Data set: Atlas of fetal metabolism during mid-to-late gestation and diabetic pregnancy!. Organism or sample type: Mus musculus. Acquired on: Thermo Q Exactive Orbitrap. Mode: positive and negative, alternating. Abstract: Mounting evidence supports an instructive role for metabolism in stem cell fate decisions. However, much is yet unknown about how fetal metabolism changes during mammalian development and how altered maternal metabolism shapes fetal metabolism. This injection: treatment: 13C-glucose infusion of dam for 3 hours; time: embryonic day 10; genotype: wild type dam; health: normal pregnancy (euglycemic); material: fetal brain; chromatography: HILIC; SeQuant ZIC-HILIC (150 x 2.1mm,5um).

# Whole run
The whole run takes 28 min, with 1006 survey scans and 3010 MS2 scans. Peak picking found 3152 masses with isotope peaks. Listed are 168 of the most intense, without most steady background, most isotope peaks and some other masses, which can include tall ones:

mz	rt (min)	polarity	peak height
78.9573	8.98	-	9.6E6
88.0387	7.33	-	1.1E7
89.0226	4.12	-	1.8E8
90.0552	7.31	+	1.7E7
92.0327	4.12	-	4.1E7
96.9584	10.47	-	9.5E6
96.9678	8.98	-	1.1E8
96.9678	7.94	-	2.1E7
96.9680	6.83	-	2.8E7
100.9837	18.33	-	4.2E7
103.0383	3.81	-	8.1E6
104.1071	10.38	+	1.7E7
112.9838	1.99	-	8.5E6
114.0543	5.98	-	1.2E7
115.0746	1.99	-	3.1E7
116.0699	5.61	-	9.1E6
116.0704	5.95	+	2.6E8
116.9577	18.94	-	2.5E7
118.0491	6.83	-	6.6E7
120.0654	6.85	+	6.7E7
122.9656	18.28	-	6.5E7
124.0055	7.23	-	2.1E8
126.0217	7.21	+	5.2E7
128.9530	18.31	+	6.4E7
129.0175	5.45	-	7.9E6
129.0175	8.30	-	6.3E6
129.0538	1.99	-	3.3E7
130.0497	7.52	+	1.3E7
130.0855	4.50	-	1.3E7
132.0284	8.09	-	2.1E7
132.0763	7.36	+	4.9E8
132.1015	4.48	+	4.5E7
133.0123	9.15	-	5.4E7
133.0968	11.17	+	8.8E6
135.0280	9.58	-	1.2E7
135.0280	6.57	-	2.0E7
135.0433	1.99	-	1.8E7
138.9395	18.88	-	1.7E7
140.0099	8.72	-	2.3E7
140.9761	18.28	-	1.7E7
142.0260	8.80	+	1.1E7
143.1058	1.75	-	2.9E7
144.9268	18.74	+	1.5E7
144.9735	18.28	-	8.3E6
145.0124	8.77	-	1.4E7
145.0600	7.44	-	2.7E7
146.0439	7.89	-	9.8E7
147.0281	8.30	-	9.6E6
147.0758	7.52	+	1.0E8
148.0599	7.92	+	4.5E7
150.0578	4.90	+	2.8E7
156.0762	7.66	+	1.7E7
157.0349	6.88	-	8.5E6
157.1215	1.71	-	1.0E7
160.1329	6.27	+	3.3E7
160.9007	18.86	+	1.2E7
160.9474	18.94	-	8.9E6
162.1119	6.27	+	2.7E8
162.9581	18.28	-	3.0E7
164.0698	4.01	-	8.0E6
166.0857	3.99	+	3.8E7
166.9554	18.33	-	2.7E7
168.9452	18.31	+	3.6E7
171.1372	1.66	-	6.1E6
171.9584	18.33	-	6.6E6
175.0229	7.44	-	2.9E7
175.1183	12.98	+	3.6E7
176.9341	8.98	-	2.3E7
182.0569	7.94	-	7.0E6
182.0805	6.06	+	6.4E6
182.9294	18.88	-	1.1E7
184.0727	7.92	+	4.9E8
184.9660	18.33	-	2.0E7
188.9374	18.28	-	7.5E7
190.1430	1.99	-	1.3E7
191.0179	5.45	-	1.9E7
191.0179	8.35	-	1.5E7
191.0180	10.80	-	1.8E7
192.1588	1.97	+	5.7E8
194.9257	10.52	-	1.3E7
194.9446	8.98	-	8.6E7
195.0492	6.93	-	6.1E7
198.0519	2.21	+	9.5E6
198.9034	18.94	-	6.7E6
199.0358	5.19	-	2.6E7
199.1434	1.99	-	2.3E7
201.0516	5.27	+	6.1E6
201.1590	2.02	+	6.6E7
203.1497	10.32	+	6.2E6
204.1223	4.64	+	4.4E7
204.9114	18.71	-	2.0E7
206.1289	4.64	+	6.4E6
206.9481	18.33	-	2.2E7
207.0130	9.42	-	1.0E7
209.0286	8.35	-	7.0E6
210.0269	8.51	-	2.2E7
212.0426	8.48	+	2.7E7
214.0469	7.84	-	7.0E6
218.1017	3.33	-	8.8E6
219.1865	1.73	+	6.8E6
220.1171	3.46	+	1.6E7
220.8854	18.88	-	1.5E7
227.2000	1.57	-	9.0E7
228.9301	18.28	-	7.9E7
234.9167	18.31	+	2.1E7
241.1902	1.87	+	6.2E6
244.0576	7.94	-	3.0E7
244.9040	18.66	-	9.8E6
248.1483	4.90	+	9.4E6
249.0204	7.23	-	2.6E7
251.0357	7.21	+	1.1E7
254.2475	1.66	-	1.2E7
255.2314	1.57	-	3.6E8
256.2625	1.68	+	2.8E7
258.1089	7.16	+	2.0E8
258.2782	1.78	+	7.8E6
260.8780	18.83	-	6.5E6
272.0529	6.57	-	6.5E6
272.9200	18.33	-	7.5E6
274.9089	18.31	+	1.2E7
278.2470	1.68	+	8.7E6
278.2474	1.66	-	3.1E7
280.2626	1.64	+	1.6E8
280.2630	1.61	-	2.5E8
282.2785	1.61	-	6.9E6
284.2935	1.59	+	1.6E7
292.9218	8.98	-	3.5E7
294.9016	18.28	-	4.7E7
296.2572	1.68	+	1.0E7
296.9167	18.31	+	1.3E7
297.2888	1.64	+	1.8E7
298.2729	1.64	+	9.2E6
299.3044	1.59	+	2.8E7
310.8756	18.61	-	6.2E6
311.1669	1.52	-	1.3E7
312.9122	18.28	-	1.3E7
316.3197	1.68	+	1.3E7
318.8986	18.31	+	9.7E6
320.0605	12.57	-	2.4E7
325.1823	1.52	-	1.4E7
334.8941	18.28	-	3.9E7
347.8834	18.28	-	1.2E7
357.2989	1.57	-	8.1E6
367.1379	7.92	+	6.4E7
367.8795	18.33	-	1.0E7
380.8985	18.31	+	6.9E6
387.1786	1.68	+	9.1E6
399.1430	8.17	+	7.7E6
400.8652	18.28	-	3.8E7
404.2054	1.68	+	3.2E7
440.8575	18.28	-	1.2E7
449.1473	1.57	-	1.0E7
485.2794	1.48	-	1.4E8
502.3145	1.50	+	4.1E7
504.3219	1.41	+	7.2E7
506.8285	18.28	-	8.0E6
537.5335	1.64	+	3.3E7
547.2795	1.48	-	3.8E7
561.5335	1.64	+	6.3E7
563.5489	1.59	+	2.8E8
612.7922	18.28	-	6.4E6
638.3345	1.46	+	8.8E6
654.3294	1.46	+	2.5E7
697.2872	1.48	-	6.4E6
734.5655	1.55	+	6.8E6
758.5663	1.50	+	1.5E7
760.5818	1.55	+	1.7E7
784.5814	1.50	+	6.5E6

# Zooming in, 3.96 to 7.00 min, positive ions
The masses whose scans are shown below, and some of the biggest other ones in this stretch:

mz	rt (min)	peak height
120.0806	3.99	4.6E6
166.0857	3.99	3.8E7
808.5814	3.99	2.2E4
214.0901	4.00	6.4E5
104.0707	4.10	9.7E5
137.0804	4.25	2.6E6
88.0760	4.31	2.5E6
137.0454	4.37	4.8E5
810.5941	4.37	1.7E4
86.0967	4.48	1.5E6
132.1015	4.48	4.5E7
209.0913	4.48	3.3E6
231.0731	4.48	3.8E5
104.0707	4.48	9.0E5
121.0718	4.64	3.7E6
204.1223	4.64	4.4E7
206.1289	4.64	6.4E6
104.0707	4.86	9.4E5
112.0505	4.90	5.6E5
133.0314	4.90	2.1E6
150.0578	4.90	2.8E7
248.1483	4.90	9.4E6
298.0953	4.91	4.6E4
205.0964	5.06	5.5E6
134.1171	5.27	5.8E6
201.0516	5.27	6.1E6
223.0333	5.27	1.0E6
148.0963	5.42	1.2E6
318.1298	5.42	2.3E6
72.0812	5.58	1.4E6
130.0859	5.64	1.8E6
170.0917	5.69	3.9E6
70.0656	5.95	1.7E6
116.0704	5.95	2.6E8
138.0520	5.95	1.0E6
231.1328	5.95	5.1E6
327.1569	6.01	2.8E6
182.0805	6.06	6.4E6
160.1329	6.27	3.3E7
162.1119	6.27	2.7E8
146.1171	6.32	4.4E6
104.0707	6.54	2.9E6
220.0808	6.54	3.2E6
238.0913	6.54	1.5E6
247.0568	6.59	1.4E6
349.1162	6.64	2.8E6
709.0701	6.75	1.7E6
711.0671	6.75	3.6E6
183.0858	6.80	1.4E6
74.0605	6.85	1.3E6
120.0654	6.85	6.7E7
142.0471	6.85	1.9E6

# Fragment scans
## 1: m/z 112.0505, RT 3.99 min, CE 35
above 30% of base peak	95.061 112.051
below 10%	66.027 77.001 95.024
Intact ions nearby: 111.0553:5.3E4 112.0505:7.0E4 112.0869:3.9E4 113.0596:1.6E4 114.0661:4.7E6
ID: Ion formula probably C4H6N3O+. Much of the strong signal is not assigned to this ion.

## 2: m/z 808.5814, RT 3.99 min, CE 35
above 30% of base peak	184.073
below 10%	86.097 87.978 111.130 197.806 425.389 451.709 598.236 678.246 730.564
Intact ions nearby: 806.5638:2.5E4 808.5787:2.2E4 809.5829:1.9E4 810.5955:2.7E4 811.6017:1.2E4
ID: C46H83NO8P+; most likely C46H82NO8P as [M+H]+. No structure assigned.
Peak assignments:
  184.073 C5H15NO4P+
  86.097 C5H12N+

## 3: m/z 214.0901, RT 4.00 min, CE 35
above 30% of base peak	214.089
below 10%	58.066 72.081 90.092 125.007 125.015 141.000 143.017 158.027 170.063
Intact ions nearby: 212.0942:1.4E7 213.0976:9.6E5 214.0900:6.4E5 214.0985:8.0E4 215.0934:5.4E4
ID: Ion formula probably C7H18NO4S+. What was isolated is the M+2 isotope of that ion.

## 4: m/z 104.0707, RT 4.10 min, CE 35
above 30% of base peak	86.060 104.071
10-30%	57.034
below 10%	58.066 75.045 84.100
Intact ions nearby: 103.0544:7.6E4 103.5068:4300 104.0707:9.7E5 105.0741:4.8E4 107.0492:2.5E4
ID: [M+H]+ of C4H9NO2; a weak lead is 3-aminoisobutanoic acid, CC(CN)C(=O)O or something close to it.
Ranked candidates for C4H9NO2 [M+H]+:
  3-aminoisobutanoic acid, CC(CN)C(=O)O, p=0.40
  none of these, p=0.60
Peak assignments:
  104.071 C4H10NO2+ (precursor)
  86.060 C4H8NO+ (H2O lost)
  58.066 C3H8N+ (CH2O2 lost)
  57.034 C3H5O+ (CH5NO lost)

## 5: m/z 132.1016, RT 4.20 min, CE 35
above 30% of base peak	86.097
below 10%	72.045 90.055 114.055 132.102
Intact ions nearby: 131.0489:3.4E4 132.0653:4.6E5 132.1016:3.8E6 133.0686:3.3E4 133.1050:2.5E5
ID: C6H14NO2+; most likely C6H13NO2 as [M+H]+. No structure assigned.
Ranked candidates for C6H13NO2 [M+H]+:
  Isoleucine, CCC(C)C(N)C(=O)O, p=0.27
  Leucine, CC(C)CC(N)C(=O)O, p=0.05
  none of these, p=0.68
Peak assignments:
  132.102 C6H14NO2+ (precursor)
  86.097 C5H12N+ (CH2O2 lost)

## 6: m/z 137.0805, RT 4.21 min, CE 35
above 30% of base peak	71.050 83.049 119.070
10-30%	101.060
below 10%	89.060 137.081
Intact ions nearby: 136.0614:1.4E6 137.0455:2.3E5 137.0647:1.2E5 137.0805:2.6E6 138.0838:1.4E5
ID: Likely Pentaerythritol, OCC(CO)(CO)CO (C5H12O4, [M+H]+).
Ranked candidates for C5H12O4 [M+H]+:
  Pentaerythritol, OCC(CO)(CO)CO, p=0.73
  2-Methylerythritol, CC(O)(CO)C(O)CO, p=0.04
  none of these, p=0.23
Peak assignments:
  137.081 C5H13O4+ (precursor)
  119.070 C5H11O3+ (H2O lost)
  101.060 C5H9O2+ (2 H2O lost)
  89.060 C4H9O2+ (CH4O2 lost)
  83.049 C5H7O+ (3 H2O lost)
  71.050 C4H7O+

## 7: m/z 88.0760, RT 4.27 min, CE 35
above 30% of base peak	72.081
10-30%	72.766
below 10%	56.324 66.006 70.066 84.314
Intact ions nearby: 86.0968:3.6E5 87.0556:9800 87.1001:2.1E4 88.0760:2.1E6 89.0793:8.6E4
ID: Ion formula probably C4H10NO+.

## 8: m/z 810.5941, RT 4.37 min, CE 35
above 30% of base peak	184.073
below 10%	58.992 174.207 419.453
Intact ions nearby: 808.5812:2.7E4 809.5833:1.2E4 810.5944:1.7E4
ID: C46H85NO8P+; most likely C46H84NO8P as [M+H]+. No structure assigned. Class: Glycerophospholipids.
Peak assignments:
  184.073 C5H15NO4P+

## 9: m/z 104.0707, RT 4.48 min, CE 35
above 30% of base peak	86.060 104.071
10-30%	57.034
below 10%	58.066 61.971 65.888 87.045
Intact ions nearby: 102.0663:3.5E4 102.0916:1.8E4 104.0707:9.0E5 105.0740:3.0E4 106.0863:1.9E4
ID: [M+H]+ of C4H9NO2; a weak lead is 3-aminoisobutanoic acid, CC(CN)C(=O)O or something close to it.
Ranked candidates for C4H9NO2 [M+H]+:
  3-aminoisobutanoic acid, CC(CN)C(=O)O, p=0.40
  none of these, p=0.60
Peak assignments:
  104.071 C4H10NO2+ (precursor)
  87.045 C4H7O2+ (NH3 lost)
  86.060 C4H8NO+ (H2O lost)
  58.066 C3H8N+ (CH2O2 lost)
  57.034 C3H5O+ (CH5NO lost)

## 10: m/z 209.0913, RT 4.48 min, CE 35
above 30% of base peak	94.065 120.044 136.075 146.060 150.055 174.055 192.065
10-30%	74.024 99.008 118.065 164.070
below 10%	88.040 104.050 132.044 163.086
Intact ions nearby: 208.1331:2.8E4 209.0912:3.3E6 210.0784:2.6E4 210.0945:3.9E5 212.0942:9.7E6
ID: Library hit: Kynurenine; C10H12N2O3; [M+H]+; Nc1ccccc1C(=O)CC(N)C(=O)O.
Peak assignments:
  192.065 C10H10NO3+ (NH3 lost)
  174.055 C10H8NO2+ (H2O + NH3 lost)
  164.070 C9H10NO2+ (CH3NO lost)
  163.086 C9H11N2O+ (CH2O2 lost)
  150.055 C8H8NO2+ (C2H5NO lost)
  146.060 C9H8NO+ (CH5NO2 lost)
  136.075 C8H10NO+ (C2H3NO2 lost)
  132.044 C8H6NO+ (C2H7NO2 lost)
  120.044 C7H6NO+ (C3H7NO2 lost)
  118.065 C8H8N+ (C2H5NO3 lost)
  104.050 C7H6N+
  99.008 C4H3O3+
  94.065 C6H8N+
  88.040 C3H6NO2+
  74.024 C2H4NO2+

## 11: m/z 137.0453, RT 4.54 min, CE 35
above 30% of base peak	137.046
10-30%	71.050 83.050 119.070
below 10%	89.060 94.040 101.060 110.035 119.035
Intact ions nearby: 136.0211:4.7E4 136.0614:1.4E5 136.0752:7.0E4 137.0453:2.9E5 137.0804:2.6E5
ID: Ion formula C5H5N4O+; adduct and structure open.

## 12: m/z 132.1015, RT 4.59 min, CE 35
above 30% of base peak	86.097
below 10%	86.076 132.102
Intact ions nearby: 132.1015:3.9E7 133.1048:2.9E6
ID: C6H14NO2+; most likely C6H13NO2 as [M+H]+. No structure assigned. Class: Carboxylic acids and derivatives.
Ranked candidates for C6H13NO2 [M+H]+:
  Leucine, CC(C)CC(N)C(=O)O, p=0.32
  Norleucine, CCCCC(N)C(=O)O, p=0.15
  Isoleucine, CCC(C)C(N)C(=O)O, p=0.04
  none of these, p=0.49
Peak assignments:
  132.102 C6H14NO2+ (precursor)
  86.097 C5H12N+ (CH2O2 lost)

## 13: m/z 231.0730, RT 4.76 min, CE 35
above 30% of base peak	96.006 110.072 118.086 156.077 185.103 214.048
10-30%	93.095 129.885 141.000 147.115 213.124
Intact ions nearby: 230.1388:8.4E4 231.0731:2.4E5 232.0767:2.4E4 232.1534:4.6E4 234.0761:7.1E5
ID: This mass peaks at the same time as that of scan 10, and together they fit one molecule, C10H12N2O3, as [M+H]+ there and [M+Na]+ here. Likely Kynurenine, Nc1ccccc1C(=O)CC(N)C(=O)O (C10H12N2O3, [M+Na]+).
Ranked candidates for C10H12N2O3 [M+Na]+:
  Kynurenine, Nc1ccccc1C(=O)CC(N)C(=O)O, p=0.72
  none of these, p=0.28
Peak assignments:
  214.048 C10H9NNaO3+ (NH3 lost)
  156.077 C9H11NNa+ (CHNO3 lost)
  96.006 C2H3NNaO2+

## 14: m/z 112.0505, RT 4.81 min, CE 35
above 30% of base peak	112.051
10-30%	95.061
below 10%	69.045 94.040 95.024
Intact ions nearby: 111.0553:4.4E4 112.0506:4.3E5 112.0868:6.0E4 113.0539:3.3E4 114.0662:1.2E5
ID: Ion formula C4H6N3O+; adduct and structure open.

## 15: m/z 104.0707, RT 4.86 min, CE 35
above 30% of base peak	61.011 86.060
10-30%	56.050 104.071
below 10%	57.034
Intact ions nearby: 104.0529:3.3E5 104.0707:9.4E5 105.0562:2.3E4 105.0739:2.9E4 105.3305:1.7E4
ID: Ion formula C4H10NO2+; adduct and structure open. Much of the strong signal is not assigned to this ion.

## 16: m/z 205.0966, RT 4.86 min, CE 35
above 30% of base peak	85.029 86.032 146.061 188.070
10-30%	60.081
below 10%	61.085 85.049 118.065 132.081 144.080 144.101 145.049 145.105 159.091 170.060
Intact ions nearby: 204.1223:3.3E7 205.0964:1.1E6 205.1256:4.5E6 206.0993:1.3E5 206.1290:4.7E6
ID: Likely Tryptophan, NC(Cc1c[nH]c2ccccc12)C(=O)O (C11H12N2O2, [M+H]+). The spectrum may be mixed.
Ranked candidates for C11H12N2O2 [M+H]+:
  Tryptophan, NC(Cc1c[nH]c2ccccc12)C(=O)O, p=0.80
  none of these, p=0.20
Peak assignments:
  188.070 C11H10NO2+ (NH3 lost)
  159.091 C10H11N2+ tryptophan immonium
  146.061 C9H8NO+ (C2H5NO lost)
  144.080 C10H10N+ (CH3NO2 lost)
  85.029 C4H5O2+

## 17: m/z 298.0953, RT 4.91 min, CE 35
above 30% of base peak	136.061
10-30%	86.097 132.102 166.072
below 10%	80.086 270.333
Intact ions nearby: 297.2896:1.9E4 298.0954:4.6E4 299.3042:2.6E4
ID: Ion formula probably C11H16N5O3S+. A better scan would help confirm this.
Ranked candidates for C11H15N5O3S [M+H]+:
  5'-methylthioadenosine, CSCC1OC(n2cnc3c(N)ncnc32)C(O)C1O, p=0.07
  CSC1C(O)C(CO)OC1n1cnc2c(N)ncnc21, p=0.03
  none of these, p=0.90
Peak assignments:
  166.072 C6H8N5O+
  136.061 C5H6N5+
  86.097 C5H12N+

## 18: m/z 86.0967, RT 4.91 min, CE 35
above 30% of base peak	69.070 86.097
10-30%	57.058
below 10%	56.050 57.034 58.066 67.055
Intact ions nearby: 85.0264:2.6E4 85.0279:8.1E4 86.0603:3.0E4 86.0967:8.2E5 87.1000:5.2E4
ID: This mass peaks at the same time as that of scan 5, whose fragments include this mass, so it may be a piece formed before the scan. From this scan alone: C5H12N+; most likely C5H11N as [M+H]+. No structure assigned.
Peak assignments:
  86.097 C5H12N+ (precursor)
  69.070 C5H9+ (NH3 lost)
  58.066 C3H8N+ (C2H4 lost)
  56.050 C3H6N+ (C2H6 lost)

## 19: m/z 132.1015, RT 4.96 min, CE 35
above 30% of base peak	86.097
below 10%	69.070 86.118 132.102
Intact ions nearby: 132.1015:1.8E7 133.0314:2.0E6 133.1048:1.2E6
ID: C6H14NO2+; most likely C6H13NO2 as [M+H]+. No structure assigned.
Peak assignments:
  132.102 C6H14NO2+ (precursor)
  86.097 C5H12N+ (CH2O2 lost)
  69.070 C5H9+ (CH5NO2 lost)

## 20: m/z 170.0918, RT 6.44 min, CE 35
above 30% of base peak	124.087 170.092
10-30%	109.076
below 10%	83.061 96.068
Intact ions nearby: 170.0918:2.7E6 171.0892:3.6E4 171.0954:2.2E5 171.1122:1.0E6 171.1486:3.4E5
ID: Likely 1-Methyl-L-histidine, Cn1cnc(CC(N)C(=O)O)c1 (C7H11N3O2, [M+H]+). Class: Carboxylic acids and derivatives.
Ranked candidates for C7H11N3O2 [M+H]+:
  1-Methyl-L-histidine, Cn1cnc(CC(N)C(=O)O)c1, p=0.79
  3-methylhistidine, Cn1cncc1CC(N)C(=O)O, p=0.04
  none of these, p=0.17
Peak assignments:
  170.092 C7H12N3O2+ (precursor)
  124.087 C6H10N3+ (CH2O2 lost)
  109.076 C6H9N2+ (CH3NO2 lost)

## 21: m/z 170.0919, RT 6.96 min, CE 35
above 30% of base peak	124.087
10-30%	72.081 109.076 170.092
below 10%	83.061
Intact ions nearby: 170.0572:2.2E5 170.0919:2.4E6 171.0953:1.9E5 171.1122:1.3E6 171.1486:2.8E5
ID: Likely 1-Methyl-L-histidine, Cn1cnc(CC(N)C(=O)O)c1 (C7H11N3O2, [M+H]+).
Ranked candidates for C7H11N3O2 [M+H]+:
  1-Methyl-L-histidine, Cn1cnc(CC(N)C(=O)O)c1, p=0.79
  3-methylhistidine, Cn1cncc1CC(N)C(=O)O, p=0.04
  none of these, p=0.17
Peak assignments:
  170.092 C7H12N3O2+ (precursor)
  124.087 C6H10N3+ (CH2O2 lost)
  109.076 C6H9N2+ (CH3NO2 lost)
  72.081 C4H10N+ (C3H2N2O2 lost)

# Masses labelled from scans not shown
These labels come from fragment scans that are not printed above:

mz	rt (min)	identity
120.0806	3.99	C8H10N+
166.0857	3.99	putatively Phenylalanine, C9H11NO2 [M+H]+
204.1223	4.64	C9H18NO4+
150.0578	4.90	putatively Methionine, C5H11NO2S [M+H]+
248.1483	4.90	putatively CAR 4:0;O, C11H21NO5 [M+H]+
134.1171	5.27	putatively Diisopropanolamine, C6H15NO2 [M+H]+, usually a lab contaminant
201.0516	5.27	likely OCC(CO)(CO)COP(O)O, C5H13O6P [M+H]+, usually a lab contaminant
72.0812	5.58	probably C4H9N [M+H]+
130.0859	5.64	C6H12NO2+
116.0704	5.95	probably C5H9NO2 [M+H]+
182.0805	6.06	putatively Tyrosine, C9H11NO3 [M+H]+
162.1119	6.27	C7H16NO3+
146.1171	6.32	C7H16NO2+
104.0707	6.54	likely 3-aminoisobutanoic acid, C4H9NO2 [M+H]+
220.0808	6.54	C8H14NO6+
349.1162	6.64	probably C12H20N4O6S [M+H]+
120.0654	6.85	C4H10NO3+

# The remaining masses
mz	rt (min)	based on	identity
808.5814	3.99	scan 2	probably C46H82NO8P [M+H]+
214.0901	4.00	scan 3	perhaps an isotope peak of C7H18NO4S+
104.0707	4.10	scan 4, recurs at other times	tentatively 3-aminoisobutanoic acid or an isomer, C4H9NO2 [M+H]+ (perhaps background, or a peak's tail)
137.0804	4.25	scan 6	likely Pentaerythritol, C5H12O4 [M+H]+
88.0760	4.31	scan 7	tentatively C4H10NO+
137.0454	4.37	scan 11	probably C5H5N4O+
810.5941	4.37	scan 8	probably C46H84NO8P [M+H]+
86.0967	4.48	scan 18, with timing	C5H12N+, probably an in-source fragment of the molecule that gives 132.1015 (C6H13NO2)
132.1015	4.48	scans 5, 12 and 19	probably C6H13NO2 [M+H]+
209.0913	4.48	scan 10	putatively Kynurenine, C10H12N2O3 [M+H]+
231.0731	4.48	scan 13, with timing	probably [M+Na]+ of the molecule that gives 209.0913 (putatively Kynurenine)
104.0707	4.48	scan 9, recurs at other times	tentatively 3-aminoisobutanoic acid or an isomer, C4H9NO2 [M+H]+ (perhaps background, or a peak's tail)
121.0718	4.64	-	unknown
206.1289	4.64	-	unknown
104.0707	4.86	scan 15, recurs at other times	probably C4H10NO2+ (the spectrum may be mixed) (perhaps background, or a peak's tail)
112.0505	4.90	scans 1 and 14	tentatively C4H6N3O+ (the spectrum may be mixed)
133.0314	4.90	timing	probably [M+H-NH3]+ of the molecule that gives 150.0578 (putatively Methionine)
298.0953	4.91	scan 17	tentatively C11H16N5O3S+
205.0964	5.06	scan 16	likely Tryptophan, C11H12N2O2 [M+H]+ (the spectrum may be mixed)
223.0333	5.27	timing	probably [M+Na]+ of the molecule that gives 201.0516 (likely OCC(CO)(CO)COP(O)O), usually a lab contaminant
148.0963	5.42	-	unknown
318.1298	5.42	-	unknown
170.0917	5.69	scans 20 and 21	likely 1-Methyl-L-histidine, C7H11N3O2 [M+H]+
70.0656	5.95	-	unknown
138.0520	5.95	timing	probably [M+Na]+ of the molecule that gives 116.0704 (C5H9NO2)
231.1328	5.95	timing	probably [2M+H]+ of the molecule that gives 116.0704 (C5H9NO2)
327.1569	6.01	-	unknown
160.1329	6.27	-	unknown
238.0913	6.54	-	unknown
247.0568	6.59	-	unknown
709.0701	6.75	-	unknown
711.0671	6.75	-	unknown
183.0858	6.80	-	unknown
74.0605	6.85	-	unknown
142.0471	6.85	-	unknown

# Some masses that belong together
- At 4.48 min, 2 masses probably come from one molecule, putatively Kynurenine (C10H12N2O3): 209.0913 [M+H]+ and 231.0731 [M+Na]+.
- At 4.48 min, 2 masses probably come from one molecule, C6H13NO2: 132.1015 [M+H]+ and 86.0967 fragment.
- At 4.90 min, 2 masses probably come from one molecule, putatively Methionine (C5H11NO2S): 150.0578 [M+H]+ and 133.0314 [M+H-NH3]+.
- At 5.27 min, 2 masses probably come from one molecule, likely OCC(CO)(CO)COP(O)O (C5H13O6P), usually a lab contaminant: 201.0516 [M+H]+ and 223.0333 [M+Na]+.
- At 5.95 min, 3 masses probably come from one molecule, C5H9NO2: 116.0704 [M+H]+, 138.0520 [M+Na]+ and 231.1328 [2M+H]+.